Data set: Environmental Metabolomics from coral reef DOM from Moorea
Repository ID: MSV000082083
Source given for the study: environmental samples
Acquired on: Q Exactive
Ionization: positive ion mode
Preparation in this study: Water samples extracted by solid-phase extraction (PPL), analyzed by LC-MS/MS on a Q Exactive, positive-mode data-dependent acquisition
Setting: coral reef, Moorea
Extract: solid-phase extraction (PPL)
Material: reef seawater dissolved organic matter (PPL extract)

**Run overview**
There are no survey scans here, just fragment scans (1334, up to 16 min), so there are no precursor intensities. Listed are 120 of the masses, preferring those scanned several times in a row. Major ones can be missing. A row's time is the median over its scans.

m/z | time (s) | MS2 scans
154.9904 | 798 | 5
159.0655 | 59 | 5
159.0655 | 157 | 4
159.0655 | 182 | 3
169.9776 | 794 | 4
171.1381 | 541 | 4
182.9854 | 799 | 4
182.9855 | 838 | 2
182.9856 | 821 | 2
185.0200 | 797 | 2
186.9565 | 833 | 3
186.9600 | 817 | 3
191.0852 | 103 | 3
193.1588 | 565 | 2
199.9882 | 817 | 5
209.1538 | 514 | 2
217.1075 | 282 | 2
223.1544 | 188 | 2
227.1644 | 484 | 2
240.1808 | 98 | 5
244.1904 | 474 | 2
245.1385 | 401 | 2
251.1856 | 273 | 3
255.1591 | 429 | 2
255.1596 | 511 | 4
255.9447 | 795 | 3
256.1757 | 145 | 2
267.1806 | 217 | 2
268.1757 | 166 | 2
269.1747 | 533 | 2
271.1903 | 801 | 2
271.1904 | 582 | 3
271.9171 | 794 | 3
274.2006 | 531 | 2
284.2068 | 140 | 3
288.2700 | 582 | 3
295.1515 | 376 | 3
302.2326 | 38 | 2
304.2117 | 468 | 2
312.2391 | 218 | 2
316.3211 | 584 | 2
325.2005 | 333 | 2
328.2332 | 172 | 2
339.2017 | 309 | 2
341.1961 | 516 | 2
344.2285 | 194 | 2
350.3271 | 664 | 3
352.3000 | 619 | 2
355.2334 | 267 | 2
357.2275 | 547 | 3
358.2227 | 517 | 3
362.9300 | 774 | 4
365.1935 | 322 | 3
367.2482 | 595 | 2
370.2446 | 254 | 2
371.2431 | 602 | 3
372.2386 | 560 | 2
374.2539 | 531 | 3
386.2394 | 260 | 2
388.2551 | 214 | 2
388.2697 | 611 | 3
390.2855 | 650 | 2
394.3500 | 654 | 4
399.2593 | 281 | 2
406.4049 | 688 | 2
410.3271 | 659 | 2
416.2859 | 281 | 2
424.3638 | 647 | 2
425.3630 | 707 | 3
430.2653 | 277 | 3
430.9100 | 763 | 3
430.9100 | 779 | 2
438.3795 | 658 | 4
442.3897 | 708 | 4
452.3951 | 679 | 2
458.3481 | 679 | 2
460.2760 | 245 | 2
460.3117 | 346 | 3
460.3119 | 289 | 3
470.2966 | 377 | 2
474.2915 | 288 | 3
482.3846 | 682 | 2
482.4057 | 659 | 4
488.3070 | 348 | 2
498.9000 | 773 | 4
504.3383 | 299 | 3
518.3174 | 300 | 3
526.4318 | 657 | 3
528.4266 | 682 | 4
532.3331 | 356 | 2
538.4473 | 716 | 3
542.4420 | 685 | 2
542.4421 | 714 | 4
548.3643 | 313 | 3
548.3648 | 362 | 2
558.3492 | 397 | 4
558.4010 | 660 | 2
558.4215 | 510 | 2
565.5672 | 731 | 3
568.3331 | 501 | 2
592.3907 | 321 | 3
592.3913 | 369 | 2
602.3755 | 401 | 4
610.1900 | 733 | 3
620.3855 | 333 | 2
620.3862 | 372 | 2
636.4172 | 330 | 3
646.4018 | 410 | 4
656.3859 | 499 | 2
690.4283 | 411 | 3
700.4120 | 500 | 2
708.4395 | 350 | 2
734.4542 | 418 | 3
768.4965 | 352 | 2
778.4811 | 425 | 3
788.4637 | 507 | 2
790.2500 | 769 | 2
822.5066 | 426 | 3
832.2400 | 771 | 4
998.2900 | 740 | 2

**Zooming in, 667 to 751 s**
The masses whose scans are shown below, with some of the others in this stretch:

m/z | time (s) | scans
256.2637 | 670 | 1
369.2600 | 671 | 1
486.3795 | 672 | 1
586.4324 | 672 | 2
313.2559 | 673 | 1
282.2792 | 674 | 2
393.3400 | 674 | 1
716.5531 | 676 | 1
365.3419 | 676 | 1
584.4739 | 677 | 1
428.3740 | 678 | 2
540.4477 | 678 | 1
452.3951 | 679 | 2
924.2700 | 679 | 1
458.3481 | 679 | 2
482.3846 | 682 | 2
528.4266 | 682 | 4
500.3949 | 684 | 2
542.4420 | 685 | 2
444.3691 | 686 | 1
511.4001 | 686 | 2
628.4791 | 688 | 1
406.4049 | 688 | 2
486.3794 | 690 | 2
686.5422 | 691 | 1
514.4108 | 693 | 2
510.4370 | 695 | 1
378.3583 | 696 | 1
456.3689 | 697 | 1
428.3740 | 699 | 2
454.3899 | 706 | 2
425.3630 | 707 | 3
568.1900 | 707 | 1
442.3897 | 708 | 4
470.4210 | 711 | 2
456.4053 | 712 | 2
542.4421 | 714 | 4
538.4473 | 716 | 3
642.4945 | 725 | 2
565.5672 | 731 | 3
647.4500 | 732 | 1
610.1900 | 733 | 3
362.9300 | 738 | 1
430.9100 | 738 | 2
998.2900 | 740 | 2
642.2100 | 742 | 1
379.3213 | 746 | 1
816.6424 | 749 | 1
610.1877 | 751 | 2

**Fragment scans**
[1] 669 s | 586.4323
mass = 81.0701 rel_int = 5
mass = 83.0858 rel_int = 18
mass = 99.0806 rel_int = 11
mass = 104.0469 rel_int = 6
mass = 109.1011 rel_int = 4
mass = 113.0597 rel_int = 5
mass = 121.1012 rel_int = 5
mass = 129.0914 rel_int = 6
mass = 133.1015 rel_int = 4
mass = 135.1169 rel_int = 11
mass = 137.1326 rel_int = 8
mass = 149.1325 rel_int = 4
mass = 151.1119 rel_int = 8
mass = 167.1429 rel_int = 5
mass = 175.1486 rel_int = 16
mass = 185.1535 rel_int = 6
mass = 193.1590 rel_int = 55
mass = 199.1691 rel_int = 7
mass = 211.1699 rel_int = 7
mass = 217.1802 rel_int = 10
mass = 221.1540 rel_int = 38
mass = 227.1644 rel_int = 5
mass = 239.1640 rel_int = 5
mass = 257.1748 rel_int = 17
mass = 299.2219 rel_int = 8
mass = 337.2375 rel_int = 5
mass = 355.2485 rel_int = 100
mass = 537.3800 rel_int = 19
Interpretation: Ion C32H60NO8+, likely [M+NH4]+ of C32H56O8; structure open. Estimated probability 0.86.
Peak formulas, by exact mass:
m/z 81.0701 C6H9+
m/z 83.0858 C6H11+
m/z 99.0806 C6H11O+
m/z 109.1011 C8H13+
m/z 113.0597 C6H9O2+
m/z 121.1012 C9H13+
m/z 129.0914 C7H13O2+
m/z 133.1015 C10H13+
m/z 135.1169 C10H15+
m/z 137.1326 C10H17+
m/z 149.1325 C11H17+
m/z 151.1119 C10H15O+
m/z 167.1429 C11H19O+
m/z 175.1486 C13H19+
m/z 185.1535 C11H21O2+
m/z 193.1590 C13H21O+
m/z 199.1691 C12H23O2+
m/z 211.1699 C13H23O2+
m/z 217.1802 C12H25O3+
m/z 221.1540 C14H21O2+
m/z 227.1644 C13H23O3+
m/z 239.1640 C14H23O3+
m/z 257.1748 C14H25O4+
m/z 299.2219 C17H31O4+
m/z 337.2375 C20H33O4+
m/z 355.2485 C20H35O5+
m/z 537.3800 C31H53O7+

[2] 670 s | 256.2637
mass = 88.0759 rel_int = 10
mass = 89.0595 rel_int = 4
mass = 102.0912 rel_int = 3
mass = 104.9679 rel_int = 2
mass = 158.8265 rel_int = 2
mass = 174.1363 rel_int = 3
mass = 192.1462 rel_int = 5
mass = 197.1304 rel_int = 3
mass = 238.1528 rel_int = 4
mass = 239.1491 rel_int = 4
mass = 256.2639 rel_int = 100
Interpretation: Ion C16H34NO+, likely [M+H]+ of C16H33NO; structure open.

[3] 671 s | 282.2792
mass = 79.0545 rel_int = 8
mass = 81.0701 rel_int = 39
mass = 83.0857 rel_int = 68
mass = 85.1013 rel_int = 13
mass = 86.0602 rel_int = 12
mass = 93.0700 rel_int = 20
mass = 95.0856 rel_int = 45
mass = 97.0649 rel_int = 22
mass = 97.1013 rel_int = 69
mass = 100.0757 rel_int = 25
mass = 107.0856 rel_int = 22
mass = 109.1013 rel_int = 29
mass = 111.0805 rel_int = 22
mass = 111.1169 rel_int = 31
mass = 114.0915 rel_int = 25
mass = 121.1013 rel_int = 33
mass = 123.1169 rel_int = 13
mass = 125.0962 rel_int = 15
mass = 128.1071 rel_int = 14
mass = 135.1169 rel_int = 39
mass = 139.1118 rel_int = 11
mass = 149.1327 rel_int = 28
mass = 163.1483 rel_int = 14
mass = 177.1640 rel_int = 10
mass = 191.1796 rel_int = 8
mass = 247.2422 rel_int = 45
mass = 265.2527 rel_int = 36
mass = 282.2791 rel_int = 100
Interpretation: Tentatively the lipid FA 18:1 amide (C18H35NO, [M+H]+). Estimated probability 0.52.
Peak formulas, by exact mass:
m/z 79.0545 C6H7+
m/z 81.0701 C6H9+
m/z 83.0857 C6H11+
m/z 85.1013 C6H13+
m/z 86.0602 C4H8NO+
m/z 93.0700 C7H9+
m/z 95.0856 C7H11+
m/z 97.0649 C6H9O+
m/z 97.1013 C7H13+
m/z 100.0757 C5H10NO+
m/z 107.0856 C8H11+
m/z 109.1013 C8H13+
m/z 111.0805 C7H11O+
m/z 111.1169 C8H15+
m/z 114.0915 C6H12NO+
m/z 121.1013 C9H13+
m/z 123.1169 C9H15+
m/z 125.0962 C8H13O+
m/z 128.1071 C7H14NO+
m/z 135.1169 C10H15+
m/z 139.1118 C9H15O+
m/z 149.1327 C11H17+
m/z 247.2422 C18H31+ (H2O + NH3 lost)
m/z 265.2527 C18H33O+ (NH3 lost)
m/z 282.2791 precursor

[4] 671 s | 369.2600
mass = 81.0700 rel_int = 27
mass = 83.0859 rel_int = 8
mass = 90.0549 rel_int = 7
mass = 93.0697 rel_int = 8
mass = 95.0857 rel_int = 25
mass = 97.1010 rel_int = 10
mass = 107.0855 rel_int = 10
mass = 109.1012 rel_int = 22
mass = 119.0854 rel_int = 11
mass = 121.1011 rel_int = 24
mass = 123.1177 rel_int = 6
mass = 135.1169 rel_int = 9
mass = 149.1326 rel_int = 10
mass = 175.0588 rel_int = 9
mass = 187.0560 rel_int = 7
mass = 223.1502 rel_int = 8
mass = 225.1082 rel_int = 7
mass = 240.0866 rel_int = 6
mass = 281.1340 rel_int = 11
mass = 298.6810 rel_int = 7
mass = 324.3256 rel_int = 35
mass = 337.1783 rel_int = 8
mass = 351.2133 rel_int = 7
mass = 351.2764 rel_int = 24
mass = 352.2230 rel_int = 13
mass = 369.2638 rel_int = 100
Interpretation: Fragments with one fitting formula: 149.1326 C11H17+, 135.1169 C10H15+, 123.1177 C9H15+, 121.1011 C9H13+, 119.0854 C9H11+, 109.1012 C8H13+, 107.0855 C8H11+, 97.1010 C7H13+, 95.0857 C7H11+, 93.0697 C7H9+, 90.0549 C3H8NO2+, 83.0859 C6H11+, 81.0700 C6H9+.

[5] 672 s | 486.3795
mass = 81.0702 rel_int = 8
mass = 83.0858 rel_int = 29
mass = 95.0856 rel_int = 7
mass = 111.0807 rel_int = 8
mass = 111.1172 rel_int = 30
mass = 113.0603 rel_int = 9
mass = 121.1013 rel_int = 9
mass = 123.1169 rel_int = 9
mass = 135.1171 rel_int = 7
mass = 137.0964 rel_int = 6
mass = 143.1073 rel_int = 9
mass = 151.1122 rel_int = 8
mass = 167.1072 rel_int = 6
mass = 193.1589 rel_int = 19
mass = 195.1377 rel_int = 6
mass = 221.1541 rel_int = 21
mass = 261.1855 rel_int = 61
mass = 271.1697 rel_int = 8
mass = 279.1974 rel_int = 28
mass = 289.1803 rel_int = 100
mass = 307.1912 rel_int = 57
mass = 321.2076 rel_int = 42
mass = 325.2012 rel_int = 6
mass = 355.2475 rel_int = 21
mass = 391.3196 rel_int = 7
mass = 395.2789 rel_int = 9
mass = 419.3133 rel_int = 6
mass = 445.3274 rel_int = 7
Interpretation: Composition C27H52NO6+; not identified further. This scan alone may not settle the call. Some main peaks are unassigned, so the spectrum may be mixed.

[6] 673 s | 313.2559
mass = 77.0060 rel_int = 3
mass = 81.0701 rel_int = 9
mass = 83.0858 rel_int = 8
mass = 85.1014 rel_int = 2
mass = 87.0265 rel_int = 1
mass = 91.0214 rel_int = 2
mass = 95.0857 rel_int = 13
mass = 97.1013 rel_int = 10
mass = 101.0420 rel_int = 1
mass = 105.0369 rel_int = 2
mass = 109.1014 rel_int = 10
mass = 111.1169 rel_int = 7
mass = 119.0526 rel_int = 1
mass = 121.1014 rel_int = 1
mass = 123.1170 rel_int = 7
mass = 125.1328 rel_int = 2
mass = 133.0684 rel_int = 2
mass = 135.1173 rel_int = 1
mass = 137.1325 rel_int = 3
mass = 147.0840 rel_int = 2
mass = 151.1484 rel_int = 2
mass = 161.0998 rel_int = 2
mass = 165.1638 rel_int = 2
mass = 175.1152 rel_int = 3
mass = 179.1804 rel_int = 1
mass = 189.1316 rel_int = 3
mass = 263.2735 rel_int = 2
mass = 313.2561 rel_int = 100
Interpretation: Best ion formula, uncertain: C19H37OS+. Estimated probability 0.85.
Peak formulas, by exact mass:
m/z 77.0060 C2H5OS+
m/z 81.0701 C6H9+
m/z 83.0858 C6H11+
m/z 85.1014 C6H13+
m/z 87.0265 C4H7S+
m/z 91.0214 C3H7OS+
m/z 95.0857 C7H11+
m/z 97.1013 C7H13+
m/z 101.0420 C5H9S+
m/z 105.0369 C4H9OS+
m/z 109.1014 C8H13+
m/z 111.1169 C8H15+
m/z 119.0526 C5H11OS+
m/z 121.1014 C9H13+
m/z 123.1170 C9H15+
m/z 125.1328 C9H17+
m/z 133.0684 C6H13OS+
m/z 135.1173 C10H15+
m/z 137.1325 C10H17+
m/z 147.0840 C7H15OS+
m/z 151.1484 C11H19+
m/z 161.0998 C8H17OS+
m/z 165.1638 C12H21+
m/z 175.1152 C9H19OS+
m/z 179.1804 C13H23+
m/z 189.1316 C10H21OS+
m/z 263.2735 C19H35+ (H2OS lost)
m/z 313.2561 precursor

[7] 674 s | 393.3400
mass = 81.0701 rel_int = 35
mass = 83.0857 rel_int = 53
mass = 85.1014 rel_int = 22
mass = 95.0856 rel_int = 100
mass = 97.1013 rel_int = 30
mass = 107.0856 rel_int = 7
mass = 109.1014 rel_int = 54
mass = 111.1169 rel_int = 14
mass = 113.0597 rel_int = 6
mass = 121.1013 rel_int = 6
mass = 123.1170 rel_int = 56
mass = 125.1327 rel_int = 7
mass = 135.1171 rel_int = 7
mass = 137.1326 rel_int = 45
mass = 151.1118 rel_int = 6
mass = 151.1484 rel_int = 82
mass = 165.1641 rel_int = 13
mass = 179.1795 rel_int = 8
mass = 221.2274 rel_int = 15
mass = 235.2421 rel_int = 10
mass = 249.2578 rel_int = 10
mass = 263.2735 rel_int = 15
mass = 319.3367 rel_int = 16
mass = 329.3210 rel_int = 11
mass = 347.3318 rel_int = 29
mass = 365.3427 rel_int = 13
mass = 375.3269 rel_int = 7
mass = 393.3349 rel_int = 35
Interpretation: Fragments with one fitting formula: 165.1641 C12H21+, 151.1484 C11H19+, 151.1118 C10H15O+, 137.1326 C10H17+, 135.1171 C10H15+, 125.1327 C9H17+, 123.1170 C9H15+, 121.1013 C9H13+, 113.0597 C6H9O2+, 111.1169 C8H15+, 109.1014 C8H13+, 107.0856 C8H11+, 97.1013 C7H13+, 95.0856 C7H11+, 85.1014 C6H13+, 83.0857 C6H11+, 81.0701 C6H9+.

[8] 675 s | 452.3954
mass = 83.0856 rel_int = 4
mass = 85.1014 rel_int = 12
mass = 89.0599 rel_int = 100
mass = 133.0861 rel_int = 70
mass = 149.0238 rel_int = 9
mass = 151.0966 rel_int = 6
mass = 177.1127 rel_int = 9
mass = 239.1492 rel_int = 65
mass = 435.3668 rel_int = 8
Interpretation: [M+NH4]+ of C24H50O6; probably CCCCCCCCCCCCCCOCCOCCOCCOCCOCCO or a near isomer. Estimated probability 0.74.
Peak formulas, by exact mass:
m/z 83.0856 C6H11+
m/z 85.1014 C6H13+
m/z 151.0966 C6H15O4+
m/z 239.1492 C10H23O6+
m/z 435.3668 C24H51O6+ (NH3 lost)

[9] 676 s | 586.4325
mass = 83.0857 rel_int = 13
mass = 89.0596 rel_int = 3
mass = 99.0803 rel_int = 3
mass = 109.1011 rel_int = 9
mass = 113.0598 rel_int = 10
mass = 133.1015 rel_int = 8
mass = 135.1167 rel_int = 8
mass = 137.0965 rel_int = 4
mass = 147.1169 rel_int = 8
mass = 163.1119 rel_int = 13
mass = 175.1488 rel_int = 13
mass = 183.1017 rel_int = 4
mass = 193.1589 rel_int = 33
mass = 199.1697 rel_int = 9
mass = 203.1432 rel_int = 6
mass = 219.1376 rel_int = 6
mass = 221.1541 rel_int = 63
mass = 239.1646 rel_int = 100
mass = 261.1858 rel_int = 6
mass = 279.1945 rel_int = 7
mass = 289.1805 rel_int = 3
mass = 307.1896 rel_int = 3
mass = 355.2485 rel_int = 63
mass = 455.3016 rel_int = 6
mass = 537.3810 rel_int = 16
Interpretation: Best ion formula, uncertain: C32H60NO8+. Estimated probability 0.80.
Peak formulas, by exact mass:
m/z 83.0857 C6H11+
m/z 109.1011 C8H13+
m/z 113.0598 C6H9O2+
m/z 133.1015 C10H13+
m/z 135.1167 C10H15+
m/z 147.1169 C11H15+
m/z 163.1119 C11H15O+
m/z 175.1488 C13H19+
m/z 193.1589 C13H21O+
m/z 199.1697 C12H23O2+
m/z 203.1432 C14H19O+
m/z 219.1376 C14H19O2+
m/z 221.1541 C14H21O2+
m/z 239.1646 C14H23O3+
m/z 261.1858 C17H25O2+
m/z 279.1945 C17H27O3+
m/z 355.2485 C20H35O5+
m/z 455.3016 C25H43O7+
m/z 537.3810 C31H53O7+

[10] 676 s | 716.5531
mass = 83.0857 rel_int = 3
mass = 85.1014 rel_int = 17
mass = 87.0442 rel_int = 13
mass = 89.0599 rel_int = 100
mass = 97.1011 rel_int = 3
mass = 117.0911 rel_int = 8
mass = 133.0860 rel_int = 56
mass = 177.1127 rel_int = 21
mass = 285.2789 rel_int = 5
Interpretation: Tentatively CCCCCCCCCCCCCCOCCOCCOCCOCCOCCOCCOCCOCCOCCOCCOCCO or a related isomer (C36H74O12, [M+NH4]+). Estimated probability 0.69.
Peak formulas, by exact mass:
m/z 85.1014 C6H13+
m/z 87.0442 C4H7O2+
m/z 89.0599 C4H9O2+
m/z 117.0911 C6H13O2+
m/z 133.0860 C6H13O3+
m/z 177.1127 C8H17O4+
m/z 285.2789 C18H37O2+

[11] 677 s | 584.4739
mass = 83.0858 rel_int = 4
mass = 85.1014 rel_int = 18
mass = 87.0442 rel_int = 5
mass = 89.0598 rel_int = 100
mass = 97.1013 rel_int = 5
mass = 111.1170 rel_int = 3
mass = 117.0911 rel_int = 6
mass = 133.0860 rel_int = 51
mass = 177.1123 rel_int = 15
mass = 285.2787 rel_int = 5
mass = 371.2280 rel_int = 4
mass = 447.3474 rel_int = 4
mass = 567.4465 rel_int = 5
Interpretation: Tentatively CCCCCCCCCCCCCCOCCOCCOCCOCCOCCOCCOCCOCCO or a related isomer (C30H62O9, [M+NH4]+). Estimated probability 0.65. Class: Organooxygen compounds.
Peak formulas, by exact mass:
m/z 85.1014 C6H13+
m/z 87.0442 C4H7O2+
m/z 89.0598 C4H9O2+
m/z 97.1013 C7H13+
m/z 117.0911 C6H13O2+
m/z 133.0860 C6H13O3+
m/z 177.1123 C8H17O4+
m/z 285.2787 C18H37O2+
m/z 371.2280 C16H35O9+
m/z 567.4465 C30H63O9+ (NH3 lost)

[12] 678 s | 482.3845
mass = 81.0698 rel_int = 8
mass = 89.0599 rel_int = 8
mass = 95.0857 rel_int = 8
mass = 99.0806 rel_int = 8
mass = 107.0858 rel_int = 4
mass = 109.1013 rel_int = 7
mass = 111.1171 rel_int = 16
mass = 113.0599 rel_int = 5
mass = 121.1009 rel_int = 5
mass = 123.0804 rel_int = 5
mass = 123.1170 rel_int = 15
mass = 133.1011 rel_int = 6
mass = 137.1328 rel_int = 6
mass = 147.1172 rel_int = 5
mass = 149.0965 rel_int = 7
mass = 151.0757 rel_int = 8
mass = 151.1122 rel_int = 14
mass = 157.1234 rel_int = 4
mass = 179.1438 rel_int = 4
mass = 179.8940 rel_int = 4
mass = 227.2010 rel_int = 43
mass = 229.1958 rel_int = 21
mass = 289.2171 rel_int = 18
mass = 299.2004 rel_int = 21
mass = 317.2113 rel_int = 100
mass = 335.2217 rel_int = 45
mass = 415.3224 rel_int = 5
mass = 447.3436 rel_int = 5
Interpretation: Best ion formula, uncertain: C28H52NO5+. Some main peaks are unassigned, so the spectrum may be mixed.

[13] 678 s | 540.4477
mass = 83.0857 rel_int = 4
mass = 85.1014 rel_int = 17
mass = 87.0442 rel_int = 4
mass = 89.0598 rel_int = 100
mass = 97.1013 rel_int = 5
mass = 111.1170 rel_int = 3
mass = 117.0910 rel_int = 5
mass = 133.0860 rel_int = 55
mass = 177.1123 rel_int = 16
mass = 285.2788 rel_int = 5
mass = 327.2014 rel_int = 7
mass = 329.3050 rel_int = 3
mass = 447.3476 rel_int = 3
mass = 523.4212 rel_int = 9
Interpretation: Tentatively CCCCCCCCCCCCCCOCCOCCOCCOCCOCCOCCOCCO or a related isomer (C28H58O8, [M+NH4]+). Estimated probability 0.53.
Peak formulas, by exact mass:
m/z 83.0857 C6H11+
m/z 85.1014 C6H13+
m/z 97.1013 C7H13+
m/z 117.0910 C6H13O2+
m/z 285.2788 C18H37O2+
m/z 327.2014 C14H31O8+
m/z 523.4212 C28H59O8+ (NH3 lost)

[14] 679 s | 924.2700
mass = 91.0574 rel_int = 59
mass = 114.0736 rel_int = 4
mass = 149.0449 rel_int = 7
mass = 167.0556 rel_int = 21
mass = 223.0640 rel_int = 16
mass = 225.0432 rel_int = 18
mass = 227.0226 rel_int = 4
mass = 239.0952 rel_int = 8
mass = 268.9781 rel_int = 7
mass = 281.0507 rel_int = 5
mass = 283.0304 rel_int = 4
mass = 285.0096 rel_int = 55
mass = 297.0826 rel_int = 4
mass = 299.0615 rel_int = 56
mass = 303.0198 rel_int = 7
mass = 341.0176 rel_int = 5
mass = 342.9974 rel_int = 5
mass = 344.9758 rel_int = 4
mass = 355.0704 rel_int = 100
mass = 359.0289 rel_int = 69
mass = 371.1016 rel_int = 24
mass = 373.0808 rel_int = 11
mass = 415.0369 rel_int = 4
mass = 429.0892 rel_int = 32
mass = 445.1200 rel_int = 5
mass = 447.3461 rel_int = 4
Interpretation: Reads as siloxane background ion. Estimated probability 0.95.

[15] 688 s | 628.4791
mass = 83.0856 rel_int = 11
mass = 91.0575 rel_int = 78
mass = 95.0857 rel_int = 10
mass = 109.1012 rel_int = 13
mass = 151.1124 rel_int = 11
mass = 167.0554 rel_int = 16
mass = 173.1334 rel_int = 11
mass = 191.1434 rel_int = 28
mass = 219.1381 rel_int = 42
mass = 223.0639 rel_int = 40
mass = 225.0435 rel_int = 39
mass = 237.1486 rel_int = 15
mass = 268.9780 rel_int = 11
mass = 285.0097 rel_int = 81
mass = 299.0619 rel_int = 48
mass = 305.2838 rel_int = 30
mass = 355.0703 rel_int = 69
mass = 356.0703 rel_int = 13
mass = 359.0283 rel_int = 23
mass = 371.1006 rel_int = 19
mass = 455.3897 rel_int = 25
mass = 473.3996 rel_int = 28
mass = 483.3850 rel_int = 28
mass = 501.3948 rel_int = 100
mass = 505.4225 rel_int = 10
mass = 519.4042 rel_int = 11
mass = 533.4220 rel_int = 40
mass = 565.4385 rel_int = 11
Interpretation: Ion C35H66NO8+, likely [M+NH4]+ of C35H62O8; structure open.

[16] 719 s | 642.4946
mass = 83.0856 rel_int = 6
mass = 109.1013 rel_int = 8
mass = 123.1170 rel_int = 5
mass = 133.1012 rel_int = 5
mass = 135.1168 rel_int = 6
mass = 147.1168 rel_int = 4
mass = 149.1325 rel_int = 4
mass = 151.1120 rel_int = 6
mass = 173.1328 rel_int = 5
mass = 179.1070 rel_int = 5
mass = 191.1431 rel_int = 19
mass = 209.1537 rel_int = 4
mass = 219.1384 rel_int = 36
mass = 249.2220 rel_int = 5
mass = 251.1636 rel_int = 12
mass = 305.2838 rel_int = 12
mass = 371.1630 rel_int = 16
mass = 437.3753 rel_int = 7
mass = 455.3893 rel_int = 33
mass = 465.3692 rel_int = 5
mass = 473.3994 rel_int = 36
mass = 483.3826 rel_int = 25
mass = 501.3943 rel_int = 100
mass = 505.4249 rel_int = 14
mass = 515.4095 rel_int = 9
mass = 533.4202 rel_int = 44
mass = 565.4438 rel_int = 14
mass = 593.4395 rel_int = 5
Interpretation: Ion C36H68NO8+, likely [M+NH4]+ of C36H64O8; structure open. Some main peaks are unassigned, so the spectrum may be mixed.

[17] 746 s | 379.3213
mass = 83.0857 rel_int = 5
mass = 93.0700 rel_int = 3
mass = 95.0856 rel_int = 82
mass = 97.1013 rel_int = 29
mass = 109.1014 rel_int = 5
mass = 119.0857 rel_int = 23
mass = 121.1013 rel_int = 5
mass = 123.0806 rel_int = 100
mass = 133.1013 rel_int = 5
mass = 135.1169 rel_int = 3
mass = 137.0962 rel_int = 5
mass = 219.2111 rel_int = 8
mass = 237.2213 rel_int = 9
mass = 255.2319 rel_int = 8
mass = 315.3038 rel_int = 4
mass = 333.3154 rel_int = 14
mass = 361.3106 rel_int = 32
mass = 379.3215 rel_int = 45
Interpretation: Composition C24H43O3+; not identified further. Estimated probability 0.99.
Peak formulas, by exact mass:
m/z 83.0857 C6H11+
m/z 95.0856 C7H11+
m/z 97.1013 C7H13+
m/z 109.1014 C8H13+
m/z 119.0857 C9H11+
m/z 121.1013 C9H13+
m/z 123.0806 C8H11O+
m/z 133.1013 C10H13+
m/z 137.0962 C9H13O+
m/z 219.2111 C16H27+
m/z 237.2213 C16H29O+
m/z 255.2319 C16H31O2+
m/z 333.3154 C23H41O+ (CH2O2 lost)
m/z 361.3106 C24H41O2+ (H2O lost)
m/z 379.3215 precursor

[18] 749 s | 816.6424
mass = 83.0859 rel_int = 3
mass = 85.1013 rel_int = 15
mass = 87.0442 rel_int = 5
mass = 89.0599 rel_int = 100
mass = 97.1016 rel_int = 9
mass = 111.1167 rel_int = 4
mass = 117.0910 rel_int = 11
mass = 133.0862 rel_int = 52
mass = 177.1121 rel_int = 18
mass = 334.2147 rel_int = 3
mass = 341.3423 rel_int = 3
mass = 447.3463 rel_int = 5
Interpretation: Ion C42H90NO13+, likely [M+NH4]+ of C42H86O13; structure open. Estimated probability 0.96. Class: Organooxygen compounds.
Peak formulas, by exact mass:
m/z 85.1013 C6H13+
m/z 87.0442 C4H7O2+
m/z 89.0599 C4H9O2+
m/z 97.1016 C7H13+
m/z 117.0910 C6H13O2+
m/z 133.0862 C6H13O3+
m/z 177.1121 C8H17O4+
m/z 447.3463 C28H47O4+

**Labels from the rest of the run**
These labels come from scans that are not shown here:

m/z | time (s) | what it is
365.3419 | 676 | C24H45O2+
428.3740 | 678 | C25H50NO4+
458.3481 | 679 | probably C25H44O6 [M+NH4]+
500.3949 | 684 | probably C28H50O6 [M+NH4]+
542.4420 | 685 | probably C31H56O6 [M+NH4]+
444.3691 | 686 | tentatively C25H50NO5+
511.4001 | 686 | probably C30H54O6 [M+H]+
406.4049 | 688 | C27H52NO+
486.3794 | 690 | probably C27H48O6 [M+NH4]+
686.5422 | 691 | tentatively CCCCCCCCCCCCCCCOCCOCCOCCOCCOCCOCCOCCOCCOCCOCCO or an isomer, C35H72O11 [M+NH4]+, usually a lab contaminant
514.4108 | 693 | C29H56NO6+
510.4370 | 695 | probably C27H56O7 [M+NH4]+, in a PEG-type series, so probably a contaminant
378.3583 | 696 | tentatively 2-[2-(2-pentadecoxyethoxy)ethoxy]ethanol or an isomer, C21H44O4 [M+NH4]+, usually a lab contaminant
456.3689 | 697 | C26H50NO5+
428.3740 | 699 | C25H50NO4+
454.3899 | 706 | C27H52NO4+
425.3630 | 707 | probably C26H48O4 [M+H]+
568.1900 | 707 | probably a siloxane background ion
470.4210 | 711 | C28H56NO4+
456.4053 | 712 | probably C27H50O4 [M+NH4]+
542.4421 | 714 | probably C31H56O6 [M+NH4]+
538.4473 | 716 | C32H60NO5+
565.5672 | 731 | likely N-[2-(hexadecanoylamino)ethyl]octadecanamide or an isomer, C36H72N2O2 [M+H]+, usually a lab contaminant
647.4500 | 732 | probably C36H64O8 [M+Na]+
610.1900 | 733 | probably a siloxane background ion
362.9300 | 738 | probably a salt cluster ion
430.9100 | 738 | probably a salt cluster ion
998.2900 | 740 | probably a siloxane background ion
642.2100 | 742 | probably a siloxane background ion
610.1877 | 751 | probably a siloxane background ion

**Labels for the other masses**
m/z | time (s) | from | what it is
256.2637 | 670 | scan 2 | probably C16H33NO [M+H]+
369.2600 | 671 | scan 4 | unassigned
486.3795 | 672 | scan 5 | probably C27H52NO6+ (the spectrum may be mixed)
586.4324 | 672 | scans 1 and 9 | probably C32H56O8 [M+NH4]+
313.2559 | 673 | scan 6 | tentatively C19H37OS+
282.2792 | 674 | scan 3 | tentatively FA 18:1 amide, C18H35NO [M+H]+, usually a lab contaminant
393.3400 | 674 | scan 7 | unassigned
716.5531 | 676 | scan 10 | tentatively CCCCCCCCCCCCCCOCCOCCOCCOCCOCCOCCOCCOCCOCCOCCOCCO or an isomer, C36H74O12 [M+NH4]+, usually a lab contaminant
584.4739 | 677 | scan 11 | tentatively CCCCCCCCCCCCCCOCCOCCOCCOCCOCCOCCOCCOCCO or an isomer, C30H62O9 [M+NH4]+, usually a lab contaminant
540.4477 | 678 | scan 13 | tentatively CCCCCCCCCCCCCCOCCOCCOCCOCCOCCOCCOCCO or an isomer, C28H58O8 [M+NH4]+, usually a lab contaminant
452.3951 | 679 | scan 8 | likely CCCCCCCCCCCCCCOCCOCCOCCOCCOCCO or an isomer, C24H50O6 [M+NH4]+, usually a lab contaminant
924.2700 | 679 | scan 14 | probably a siloxane background ion
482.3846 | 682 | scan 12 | tentatively C28H52NO5+ (the spectrum may be mixed)
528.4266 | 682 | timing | probably [M+NH4]+ of the molecule that gives 511.4001 (C30H54O6)
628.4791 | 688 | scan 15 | probably C35H62O8 [M+NH4]+
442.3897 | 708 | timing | probably [M+NH4]+ of the molecule that gives 425.3630 (C26H48O4)
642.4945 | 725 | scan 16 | probably C36H64O8 [M+NH4]+ (the spectrum may be mixed)
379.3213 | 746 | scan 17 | C24H43O3+
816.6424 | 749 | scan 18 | probably C42H86O13 [M+NH4]+, in a PEG-type series, so probably a contaminant

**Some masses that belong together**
- At 686 s, 2 masses probably come from one molecule, C30H54O6: 511.4001 [M+H]+ and 528.4266 [M+NH4]+.
- At 707 s, 2 masses probably come from one molecule, C26H48O4: 425.3630 [M+H]+ and 442.3897 [M+NH4]+.